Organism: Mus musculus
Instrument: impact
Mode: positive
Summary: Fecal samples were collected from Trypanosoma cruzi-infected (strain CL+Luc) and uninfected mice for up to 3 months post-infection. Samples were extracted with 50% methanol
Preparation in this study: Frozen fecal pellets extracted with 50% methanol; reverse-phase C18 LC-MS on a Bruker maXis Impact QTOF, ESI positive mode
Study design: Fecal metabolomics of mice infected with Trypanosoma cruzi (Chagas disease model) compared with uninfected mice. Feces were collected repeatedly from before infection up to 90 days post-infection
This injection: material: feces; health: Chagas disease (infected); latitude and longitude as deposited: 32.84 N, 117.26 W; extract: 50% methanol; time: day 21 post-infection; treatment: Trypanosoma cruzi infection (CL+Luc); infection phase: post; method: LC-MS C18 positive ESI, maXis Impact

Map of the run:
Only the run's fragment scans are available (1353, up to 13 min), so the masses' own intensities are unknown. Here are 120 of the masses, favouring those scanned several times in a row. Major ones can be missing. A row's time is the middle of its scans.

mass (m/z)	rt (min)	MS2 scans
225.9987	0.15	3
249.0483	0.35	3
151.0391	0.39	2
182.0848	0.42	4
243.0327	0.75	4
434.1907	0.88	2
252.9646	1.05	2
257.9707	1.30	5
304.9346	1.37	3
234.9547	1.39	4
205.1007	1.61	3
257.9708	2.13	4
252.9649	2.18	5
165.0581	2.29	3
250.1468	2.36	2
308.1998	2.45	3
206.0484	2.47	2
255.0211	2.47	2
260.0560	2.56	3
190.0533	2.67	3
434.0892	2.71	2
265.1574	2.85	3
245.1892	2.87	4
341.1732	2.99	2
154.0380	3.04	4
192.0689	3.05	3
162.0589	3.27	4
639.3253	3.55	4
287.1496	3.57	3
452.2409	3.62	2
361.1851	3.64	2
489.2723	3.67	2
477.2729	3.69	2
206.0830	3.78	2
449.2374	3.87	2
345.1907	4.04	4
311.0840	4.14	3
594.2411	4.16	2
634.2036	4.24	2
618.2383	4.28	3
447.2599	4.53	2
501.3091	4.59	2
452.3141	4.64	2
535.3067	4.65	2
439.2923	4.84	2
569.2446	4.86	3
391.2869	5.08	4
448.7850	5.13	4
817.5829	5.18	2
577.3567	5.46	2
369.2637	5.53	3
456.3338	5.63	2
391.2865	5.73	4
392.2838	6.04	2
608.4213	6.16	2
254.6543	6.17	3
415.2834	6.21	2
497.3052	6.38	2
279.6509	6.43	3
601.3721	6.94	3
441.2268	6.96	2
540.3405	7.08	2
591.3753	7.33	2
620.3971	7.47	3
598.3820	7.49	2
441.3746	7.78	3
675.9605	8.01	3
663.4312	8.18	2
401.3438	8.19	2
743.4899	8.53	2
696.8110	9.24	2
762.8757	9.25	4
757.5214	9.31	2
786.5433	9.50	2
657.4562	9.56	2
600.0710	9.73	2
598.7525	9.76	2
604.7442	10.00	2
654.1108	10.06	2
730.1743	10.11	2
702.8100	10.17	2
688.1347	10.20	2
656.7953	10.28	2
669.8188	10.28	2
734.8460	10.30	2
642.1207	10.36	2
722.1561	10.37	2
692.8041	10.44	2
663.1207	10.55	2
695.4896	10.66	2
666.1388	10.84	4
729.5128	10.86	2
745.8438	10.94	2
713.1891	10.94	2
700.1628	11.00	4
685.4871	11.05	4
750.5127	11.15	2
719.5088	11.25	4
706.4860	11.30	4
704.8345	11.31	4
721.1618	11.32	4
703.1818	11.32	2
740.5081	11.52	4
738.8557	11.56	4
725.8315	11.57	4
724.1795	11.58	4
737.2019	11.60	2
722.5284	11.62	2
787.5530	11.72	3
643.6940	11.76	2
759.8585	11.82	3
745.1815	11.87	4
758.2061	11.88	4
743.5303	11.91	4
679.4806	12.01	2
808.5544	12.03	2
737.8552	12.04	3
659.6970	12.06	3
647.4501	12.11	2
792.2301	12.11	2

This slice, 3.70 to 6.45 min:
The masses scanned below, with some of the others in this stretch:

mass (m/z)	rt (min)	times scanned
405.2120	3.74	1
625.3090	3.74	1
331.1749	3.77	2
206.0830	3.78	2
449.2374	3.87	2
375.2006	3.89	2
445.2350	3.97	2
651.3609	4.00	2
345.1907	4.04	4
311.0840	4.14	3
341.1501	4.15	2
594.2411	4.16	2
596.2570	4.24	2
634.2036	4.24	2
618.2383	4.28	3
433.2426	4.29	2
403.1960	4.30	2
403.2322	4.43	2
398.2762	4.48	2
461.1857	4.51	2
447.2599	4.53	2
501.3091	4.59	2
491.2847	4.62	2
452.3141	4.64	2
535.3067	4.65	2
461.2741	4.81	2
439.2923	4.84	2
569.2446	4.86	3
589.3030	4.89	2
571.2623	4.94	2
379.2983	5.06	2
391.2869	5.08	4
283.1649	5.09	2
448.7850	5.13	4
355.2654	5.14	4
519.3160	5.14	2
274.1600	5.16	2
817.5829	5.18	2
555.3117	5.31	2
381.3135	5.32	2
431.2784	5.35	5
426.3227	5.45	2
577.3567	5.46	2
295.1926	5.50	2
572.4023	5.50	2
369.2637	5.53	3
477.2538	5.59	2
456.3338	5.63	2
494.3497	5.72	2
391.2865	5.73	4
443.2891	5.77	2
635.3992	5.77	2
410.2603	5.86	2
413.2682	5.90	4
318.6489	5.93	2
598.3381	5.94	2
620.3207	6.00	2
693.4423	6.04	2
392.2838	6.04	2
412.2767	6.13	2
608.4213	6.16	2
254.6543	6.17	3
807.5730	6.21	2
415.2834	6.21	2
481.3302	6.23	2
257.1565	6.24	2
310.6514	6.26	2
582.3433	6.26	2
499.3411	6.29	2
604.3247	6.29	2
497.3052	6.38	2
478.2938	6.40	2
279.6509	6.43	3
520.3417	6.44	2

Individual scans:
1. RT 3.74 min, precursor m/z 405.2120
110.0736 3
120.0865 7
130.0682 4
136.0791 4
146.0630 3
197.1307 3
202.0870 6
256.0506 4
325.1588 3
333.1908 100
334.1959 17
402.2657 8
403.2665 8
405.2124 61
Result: C17H34NaO9+; most likely C17H34O9 as [M+Na]+. No structure assigned.
Candidates for C17H34O9 [M+Na]+, with the chance of each: CCOCCOCCOCCOCCOCCOCCOCCC(=O)O (0.24); other (0.76)

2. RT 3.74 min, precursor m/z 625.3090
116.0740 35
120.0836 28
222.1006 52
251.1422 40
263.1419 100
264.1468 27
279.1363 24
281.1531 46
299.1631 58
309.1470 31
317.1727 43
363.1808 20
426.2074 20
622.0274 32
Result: Tentative composition C29H45N4O11+. A better scan would help confirm this.
Peaks: 363.1808: C20H27O6+; 317.1727: C14H25N2O6+; 309.1470: C15H21N2O5+; 299.1631: C14H23N2O5+; 279.1363: C14H19N2O4+; 263.1419: C14H19N2O3+; 251.1422: C16H17N3+•; 222.1006: C11H14N2O3+•

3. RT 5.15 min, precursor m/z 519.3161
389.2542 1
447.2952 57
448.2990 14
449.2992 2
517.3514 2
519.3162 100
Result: C24H48NaO10+; most likely C24H48O10 as [M+Na]+. No structure assigned. Likely class: Carboxylic acids and derivatives.
Candidates for C24H48O10 [M+Na]+, with the chance of each: CC(O)COC(C)COC(C)COC(C)COC(C)COC(C)COC(C)COCCC(=O)O (0.22); CC(O)COC(C)COC(C)COC(C)COC(C)COC(C)COC(C)COC(C)C(=O)O (in silico) (0.04); CCCCCCCOCCOCCOCCOCCOCCOCCOCCOCCC(=O)O (0.03); CC(CO)OCC(C)OCC(C)OCC(C)OCC(C)OCC(C)OCC(C)OCCC(=O)O (in silico) (0.03); other (0.68)

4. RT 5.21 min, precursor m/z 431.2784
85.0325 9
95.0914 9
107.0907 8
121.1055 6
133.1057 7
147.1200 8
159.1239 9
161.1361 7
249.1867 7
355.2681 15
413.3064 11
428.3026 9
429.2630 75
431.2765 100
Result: Ion formula C24H40NaO5+; adduct and structure open.

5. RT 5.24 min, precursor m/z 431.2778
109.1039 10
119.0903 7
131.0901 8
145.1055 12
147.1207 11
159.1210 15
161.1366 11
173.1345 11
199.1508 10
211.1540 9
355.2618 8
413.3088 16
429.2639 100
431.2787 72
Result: Tentative composition C24H40NaO5+.

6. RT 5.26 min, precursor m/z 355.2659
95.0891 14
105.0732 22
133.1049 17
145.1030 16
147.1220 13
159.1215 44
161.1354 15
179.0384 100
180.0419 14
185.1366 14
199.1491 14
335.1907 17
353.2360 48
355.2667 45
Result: C24H35O2+; most likely C24H38O4 as [M+H-2H2O]+. No structure assigned. Much of the strong signal is not assigned to this ion.

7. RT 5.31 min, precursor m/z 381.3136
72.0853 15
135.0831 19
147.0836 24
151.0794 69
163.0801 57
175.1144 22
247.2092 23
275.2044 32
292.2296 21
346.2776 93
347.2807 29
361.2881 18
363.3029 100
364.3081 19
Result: Tentative composition C22H41N2O3+. A better scan would help confirm this. Much of the strong signal is not assigned to this ion.

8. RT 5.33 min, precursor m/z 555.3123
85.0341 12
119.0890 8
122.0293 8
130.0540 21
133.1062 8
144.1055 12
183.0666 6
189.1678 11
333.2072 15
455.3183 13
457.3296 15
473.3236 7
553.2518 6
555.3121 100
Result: Tentative composition C25H43N6O8+. This spectrum alone may not be enough to confirm it.

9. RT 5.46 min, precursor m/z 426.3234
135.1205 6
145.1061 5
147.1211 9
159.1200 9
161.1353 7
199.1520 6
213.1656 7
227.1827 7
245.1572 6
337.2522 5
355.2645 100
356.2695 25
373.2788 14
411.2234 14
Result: [M+NH4]+ of C24H40O5; probably cholic acid, CC(CCC(=O)O)C1CCC2C3C(O)CC4CC(O)CCC4(C)C3CC(O)C12C or a near isomer. Likely class: Steroids and steroid derivatives. A better scan would help confirm this.
Peaks: 355.2645: C24H35O2+; 337.2522: C24H33O+; 213.1656: C16H21+
Candidates for C24H40O5 [M+NH4]+, with the chance of each: cholic acid, CC(CCC(=O)O)C1CCC2C3C(O)CC4CC(O)CCC4(C)C3CC(O)C12C (0.10); 1,3,12-Trihydroxycholan-24-oic acid, CC(CCC(=O)O)C1CCC2C3CCC4CC(O)CC(O)C4(C)C3CC(O)C12C (0.05); CC(CCC(=O)O)C1CC(O)C2C3CCC4CC(O)CCC4(C)C3C(O)CC12C (0.03); other (0.82)

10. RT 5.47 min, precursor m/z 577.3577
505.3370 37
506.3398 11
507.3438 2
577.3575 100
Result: C27H54NaO11+; most likely C27H54O11 as [M+Na]+. No structure assigned. Likely class: Organooxygen compounds. This ion alone may not settle the call.

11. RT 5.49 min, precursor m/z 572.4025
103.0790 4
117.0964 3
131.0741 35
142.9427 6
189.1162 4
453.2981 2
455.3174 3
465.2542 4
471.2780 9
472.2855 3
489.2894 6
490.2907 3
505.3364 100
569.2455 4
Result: Elutes with scan 10, and the two masses fit one molecule, C27H54O11, as [M+Na]+ there and [M+NH4]+ here. The ion is then C27H58NO11+.
Peaks: 505.3364: C26H49O9+

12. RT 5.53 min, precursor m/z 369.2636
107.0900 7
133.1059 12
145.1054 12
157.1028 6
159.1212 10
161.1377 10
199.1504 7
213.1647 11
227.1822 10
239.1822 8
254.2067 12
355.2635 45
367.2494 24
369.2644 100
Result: Tentative composition C21H37O5+. This ion alone may not settle the call.

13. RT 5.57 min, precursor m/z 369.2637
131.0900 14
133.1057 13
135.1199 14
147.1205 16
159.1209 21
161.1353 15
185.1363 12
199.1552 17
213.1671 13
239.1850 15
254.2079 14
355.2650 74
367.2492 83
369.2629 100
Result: Tentative composition C21H37O5+. This spectrum alone may not be enough to confirm it.

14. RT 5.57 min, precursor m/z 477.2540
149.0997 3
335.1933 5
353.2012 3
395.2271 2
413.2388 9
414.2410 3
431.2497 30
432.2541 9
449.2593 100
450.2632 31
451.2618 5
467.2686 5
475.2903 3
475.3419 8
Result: Losses from the precursor: CO to 449.2593, CH2O2 to 431.2497. Formula: undetermined. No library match.

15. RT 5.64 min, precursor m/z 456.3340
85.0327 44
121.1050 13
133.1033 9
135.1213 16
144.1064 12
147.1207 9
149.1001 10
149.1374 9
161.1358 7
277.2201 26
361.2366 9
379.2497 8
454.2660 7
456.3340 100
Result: Tentative composition C25H46NO6+. Much of the strong signal is not assigned to this ion.

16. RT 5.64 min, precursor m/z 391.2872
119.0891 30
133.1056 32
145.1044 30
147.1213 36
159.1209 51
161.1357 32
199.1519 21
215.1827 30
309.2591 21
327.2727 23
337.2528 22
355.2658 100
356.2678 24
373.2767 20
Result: Ion formula C24H39O4+; adduct and structure open. A better scan would help confirm this. Much of the strong signal is not assigned to this ion.

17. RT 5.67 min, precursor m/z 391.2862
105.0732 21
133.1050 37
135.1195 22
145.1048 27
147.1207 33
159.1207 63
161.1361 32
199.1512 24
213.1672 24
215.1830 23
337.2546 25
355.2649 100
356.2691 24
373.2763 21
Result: Ion formula C24H39O4+; adduct and structure open. A better scan would help confirm this. Much of the strong signal is not assigned to this ion.

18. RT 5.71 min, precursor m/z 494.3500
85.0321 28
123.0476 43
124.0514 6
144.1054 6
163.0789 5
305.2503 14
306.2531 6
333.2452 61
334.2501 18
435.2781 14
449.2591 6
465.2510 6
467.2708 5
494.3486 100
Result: Tentative composition C28H48NO6+. A better scan would help confirm this.

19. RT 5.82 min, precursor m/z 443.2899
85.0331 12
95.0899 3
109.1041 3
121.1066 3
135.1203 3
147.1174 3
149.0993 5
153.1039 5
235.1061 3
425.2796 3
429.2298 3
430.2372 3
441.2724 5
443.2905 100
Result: Losses from the precursor: H2O to 425.2796. Formula: undetermined. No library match.

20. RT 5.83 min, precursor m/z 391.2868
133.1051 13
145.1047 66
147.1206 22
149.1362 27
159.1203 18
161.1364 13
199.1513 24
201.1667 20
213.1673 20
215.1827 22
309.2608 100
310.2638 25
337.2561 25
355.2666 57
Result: Ion formula C24H39O4+; adduct and structure open. A better scan would help confirm this. Much of the strong signal is not assigned to this ion.

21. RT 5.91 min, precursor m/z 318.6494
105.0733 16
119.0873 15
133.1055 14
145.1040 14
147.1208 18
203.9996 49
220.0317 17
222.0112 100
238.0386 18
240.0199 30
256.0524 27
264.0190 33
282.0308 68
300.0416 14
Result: Formula: undetermined. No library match.

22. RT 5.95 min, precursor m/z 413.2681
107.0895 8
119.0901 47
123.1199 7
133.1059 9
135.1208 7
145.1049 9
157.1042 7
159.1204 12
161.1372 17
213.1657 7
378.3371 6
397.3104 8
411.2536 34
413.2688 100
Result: C24H38NaO4+; most likely C24H38O4 as [M+Na]+. No structure assigned.

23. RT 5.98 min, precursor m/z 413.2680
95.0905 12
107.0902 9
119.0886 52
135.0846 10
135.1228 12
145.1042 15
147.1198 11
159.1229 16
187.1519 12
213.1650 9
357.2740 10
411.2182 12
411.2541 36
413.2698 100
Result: C24H38NaO4+; most likely C24H38O4 as [M+Na]+. No structure assigned. Much of the strong signal is not assigned to this ion.

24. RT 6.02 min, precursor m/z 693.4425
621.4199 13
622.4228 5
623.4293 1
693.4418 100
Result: C33H66NaO13+; most likely C33H66O13 as [M+Na]+. No structure assigned. This ion alone may not settle the call.

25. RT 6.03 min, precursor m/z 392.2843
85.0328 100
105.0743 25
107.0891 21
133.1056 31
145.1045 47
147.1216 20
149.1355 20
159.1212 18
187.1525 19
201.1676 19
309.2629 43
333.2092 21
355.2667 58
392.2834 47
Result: Tentative composition C23H38NO4+. A better scan would help confirm this. Much of the strong signal is not assigned to this ion.

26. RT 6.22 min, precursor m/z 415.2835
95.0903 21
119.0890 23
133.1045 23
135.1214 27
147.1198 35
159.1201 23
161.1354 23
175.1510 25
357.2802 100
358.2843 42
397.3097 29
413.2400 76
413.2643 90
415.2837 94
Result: Ion formula C24H40NaO4+; adduct and structure open. A better scan would help confirm this. Much of the strong signal is not assigned to this ion.

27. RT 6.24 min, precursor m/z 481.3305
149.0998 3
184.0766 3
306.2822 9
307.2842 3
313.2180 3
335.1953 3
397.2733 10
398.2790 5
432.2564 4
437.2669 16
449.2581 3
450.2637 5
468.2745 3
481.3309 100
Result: Formula: undetermined. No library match.

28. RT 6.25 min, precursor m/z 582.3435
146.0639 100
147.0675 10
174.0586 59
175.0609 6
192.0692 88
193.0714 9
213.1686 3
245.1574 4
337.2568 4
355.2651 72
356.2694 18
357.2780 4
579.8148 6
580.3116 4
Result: Ion formula C34H48NO7+; adduct and structure open. A better scan would help confirm this. Much of the strong signal is not assigned to this ion.

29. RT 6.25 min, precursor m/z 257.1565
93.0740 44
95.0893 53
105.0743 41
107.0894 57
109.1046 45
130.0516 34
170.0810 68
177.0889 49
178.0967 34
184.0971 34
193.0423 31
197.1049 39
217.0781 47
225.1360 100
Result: Formula: undetermined. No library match.

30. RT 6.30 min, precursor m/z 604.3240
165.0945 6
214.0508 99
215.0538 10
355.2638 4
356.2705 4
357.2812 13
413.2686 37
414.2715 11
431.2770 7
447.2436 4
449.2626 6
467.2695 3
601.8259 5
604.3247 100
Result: Tentative composition C34H47NNaO7+.
Peaks: 604.3247: C34H47NNaO7+ precursor; 357.2812: C24H37O2+; 214.0508: C12H8NO3+
Candidates for C34H47NO7 [M+Na]+, with the chance of each: CC(CCC(=O)O)C1CCC2C3C(O)CC4CC(OC(=O)CC5C(=O)Nc6ccccc65)CCC4(C)C3CC(O)C12C (in silico) (0.23); other (0.77)

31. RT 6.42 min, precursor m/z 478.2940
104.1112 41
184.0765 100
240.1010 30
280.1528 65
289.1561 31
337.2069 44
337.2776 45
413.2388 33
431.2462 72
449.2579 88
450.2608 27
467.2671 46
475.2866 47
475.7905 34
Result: Ion formula C23H45NO7P+; adduct and structure open.

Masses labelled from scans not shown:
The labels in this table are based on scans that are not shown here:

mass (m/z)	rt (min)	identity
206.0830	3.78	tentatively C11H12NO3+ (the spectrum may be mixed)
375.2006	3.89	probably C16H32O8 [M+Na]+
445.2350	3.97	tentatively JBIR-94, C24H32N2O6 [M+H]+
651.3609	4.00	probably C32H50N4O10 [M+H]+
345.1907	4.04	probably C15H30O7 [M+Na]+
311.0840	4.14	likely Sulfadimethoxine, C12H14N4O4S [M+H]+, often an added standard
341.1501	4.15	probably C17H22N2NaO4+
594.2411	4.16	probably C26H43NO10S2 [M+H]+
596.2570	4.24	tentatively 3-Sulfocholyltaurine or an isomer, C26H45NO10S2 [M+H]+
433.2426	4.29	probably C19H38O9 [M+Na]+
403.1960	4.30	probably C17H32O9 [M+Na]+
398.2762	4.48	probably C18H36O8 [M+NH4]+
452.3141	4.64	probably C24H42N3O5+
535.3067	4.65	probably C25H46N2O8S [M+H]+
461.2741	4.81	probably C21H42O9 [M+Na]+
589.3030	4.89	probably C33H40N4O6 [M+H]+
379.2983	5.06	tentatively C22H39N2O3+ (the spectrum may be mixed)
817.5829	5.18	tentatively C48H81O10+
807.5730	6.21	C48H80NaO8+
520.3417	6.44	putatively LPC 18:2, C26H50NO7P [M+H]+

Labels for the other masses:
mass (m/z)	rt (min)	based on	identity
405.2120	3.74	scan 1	probably C17H34O9 [M+Na]+
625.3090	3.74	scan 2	tentatively C29H45N4O11+
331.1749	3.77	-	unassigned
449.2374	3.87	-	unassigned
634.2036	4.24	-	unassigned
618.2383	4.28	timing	probably [M+Na]+ of the molecule that gives 596.2570 (tentatively 3-Sulfocholyltaurine or an isomer)
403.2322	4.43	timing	probably [M+Na]+ of the molecule that gives 398.2762 (C18H36O8)
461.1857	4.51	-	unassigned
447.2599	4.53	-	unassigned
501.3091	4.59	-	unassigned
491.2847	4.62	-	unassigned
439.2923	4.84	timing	probably [M+H]+ of the molecule that gives 461.2741 (C21H42O9)
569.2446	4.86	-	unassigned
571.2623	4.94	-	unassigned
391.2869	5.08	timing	probably [M+H]+ of the molecule that gives 355.2654 (C24H38O4)
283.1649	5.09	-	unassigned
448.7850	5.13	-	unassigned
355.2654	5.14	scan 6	probably C24H38O4 [M+H-2H2O]+ (the spectrum may be mixed)
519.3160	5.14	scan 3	probably C24H48O10 [M+Na]+
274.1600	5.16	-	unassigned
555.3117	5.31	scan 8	tentatively C25H43N6O8+
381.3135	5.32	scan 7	tentatively C22H41N2O3+ (the spectrum may be mixed)
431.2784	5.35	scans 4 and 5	probably C24H40NaO5+
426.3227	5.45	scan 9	likely cholic acid or an isomer, C24H40O5 [M+NH4]+
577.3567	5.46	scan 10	probably C27H54O11 [M+Na]+
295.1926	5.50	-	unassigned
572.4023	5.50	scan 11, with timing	probably [M+NH4]+ of the molecule that gives 577.3567 (C27H54O11)
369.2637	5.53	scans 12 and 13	tentatively C21H37O5+
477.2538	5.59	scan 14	unassigned
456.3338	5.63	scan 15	tentatively C25H46NO6+ (the spectrum may be mixed)
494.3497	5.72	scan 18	tentatively C28H48NO6+
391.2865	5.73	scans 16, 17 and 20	probably C24H39O4+ (the spectrum may be mixed)
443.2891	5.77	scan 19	unassigned
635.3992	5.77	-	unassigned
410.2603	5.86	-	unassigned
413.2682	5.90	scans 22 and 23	probably C24H38O4 [M+Na]+
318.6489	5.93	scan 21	unassigned
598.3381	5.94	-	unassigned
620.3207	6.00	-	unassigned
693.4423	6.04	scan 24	probably C33H66O13 [M+Na]+
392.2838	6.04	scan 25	tentatively C23H38NO4+ (the spectrum may be mixed)
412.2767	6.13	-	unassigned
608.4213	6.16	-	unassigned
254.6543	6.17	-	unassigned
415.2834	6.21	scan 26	probably C24H40NaO4+ (the spectrum may be mixed)
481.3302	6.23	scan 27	unassigned
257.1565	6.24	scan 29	unassigned
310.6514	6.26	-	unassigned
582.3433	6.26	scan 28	probably C34H48NO7+ (the spectrum may be mixed)
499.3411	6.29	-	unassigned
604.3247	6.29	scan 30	tentatively C34H47NNaO7+
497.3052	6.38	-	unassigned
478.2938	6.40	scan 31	probably C23H45NO7P+
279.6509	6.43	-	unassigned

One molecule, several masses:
- At 4.24 min, 2 masses probably come from one molecule, tentatively 3-Sulfocholyltaurine or an isomer (C26H45NO10S2): 596.2570 [M+H]+ and 618.2383 [M+Na]+.
- At 4.48 min, 2 masses probably come from one molecule, C18H36O8: 398.2762 [M+NH4]+ and 403.2322 [M+Na]+.
- At 4.81 min, 2 masses probably come from one molecule, C21H42O9: 461.2741 [M+Na]+ and 439.2923 [M+H]+.
- At 5.14 min, 2 masses probably come from one molecule, C24H38O4: 355.2654 [M+H-2H2O]+ and 391.2869 [M+H]+.
- At 5.46 min, 2 masses probably come from one molecule, C27H54O11: 577.3567 [M+Na]+ and 572.4023 [M+NH4]+.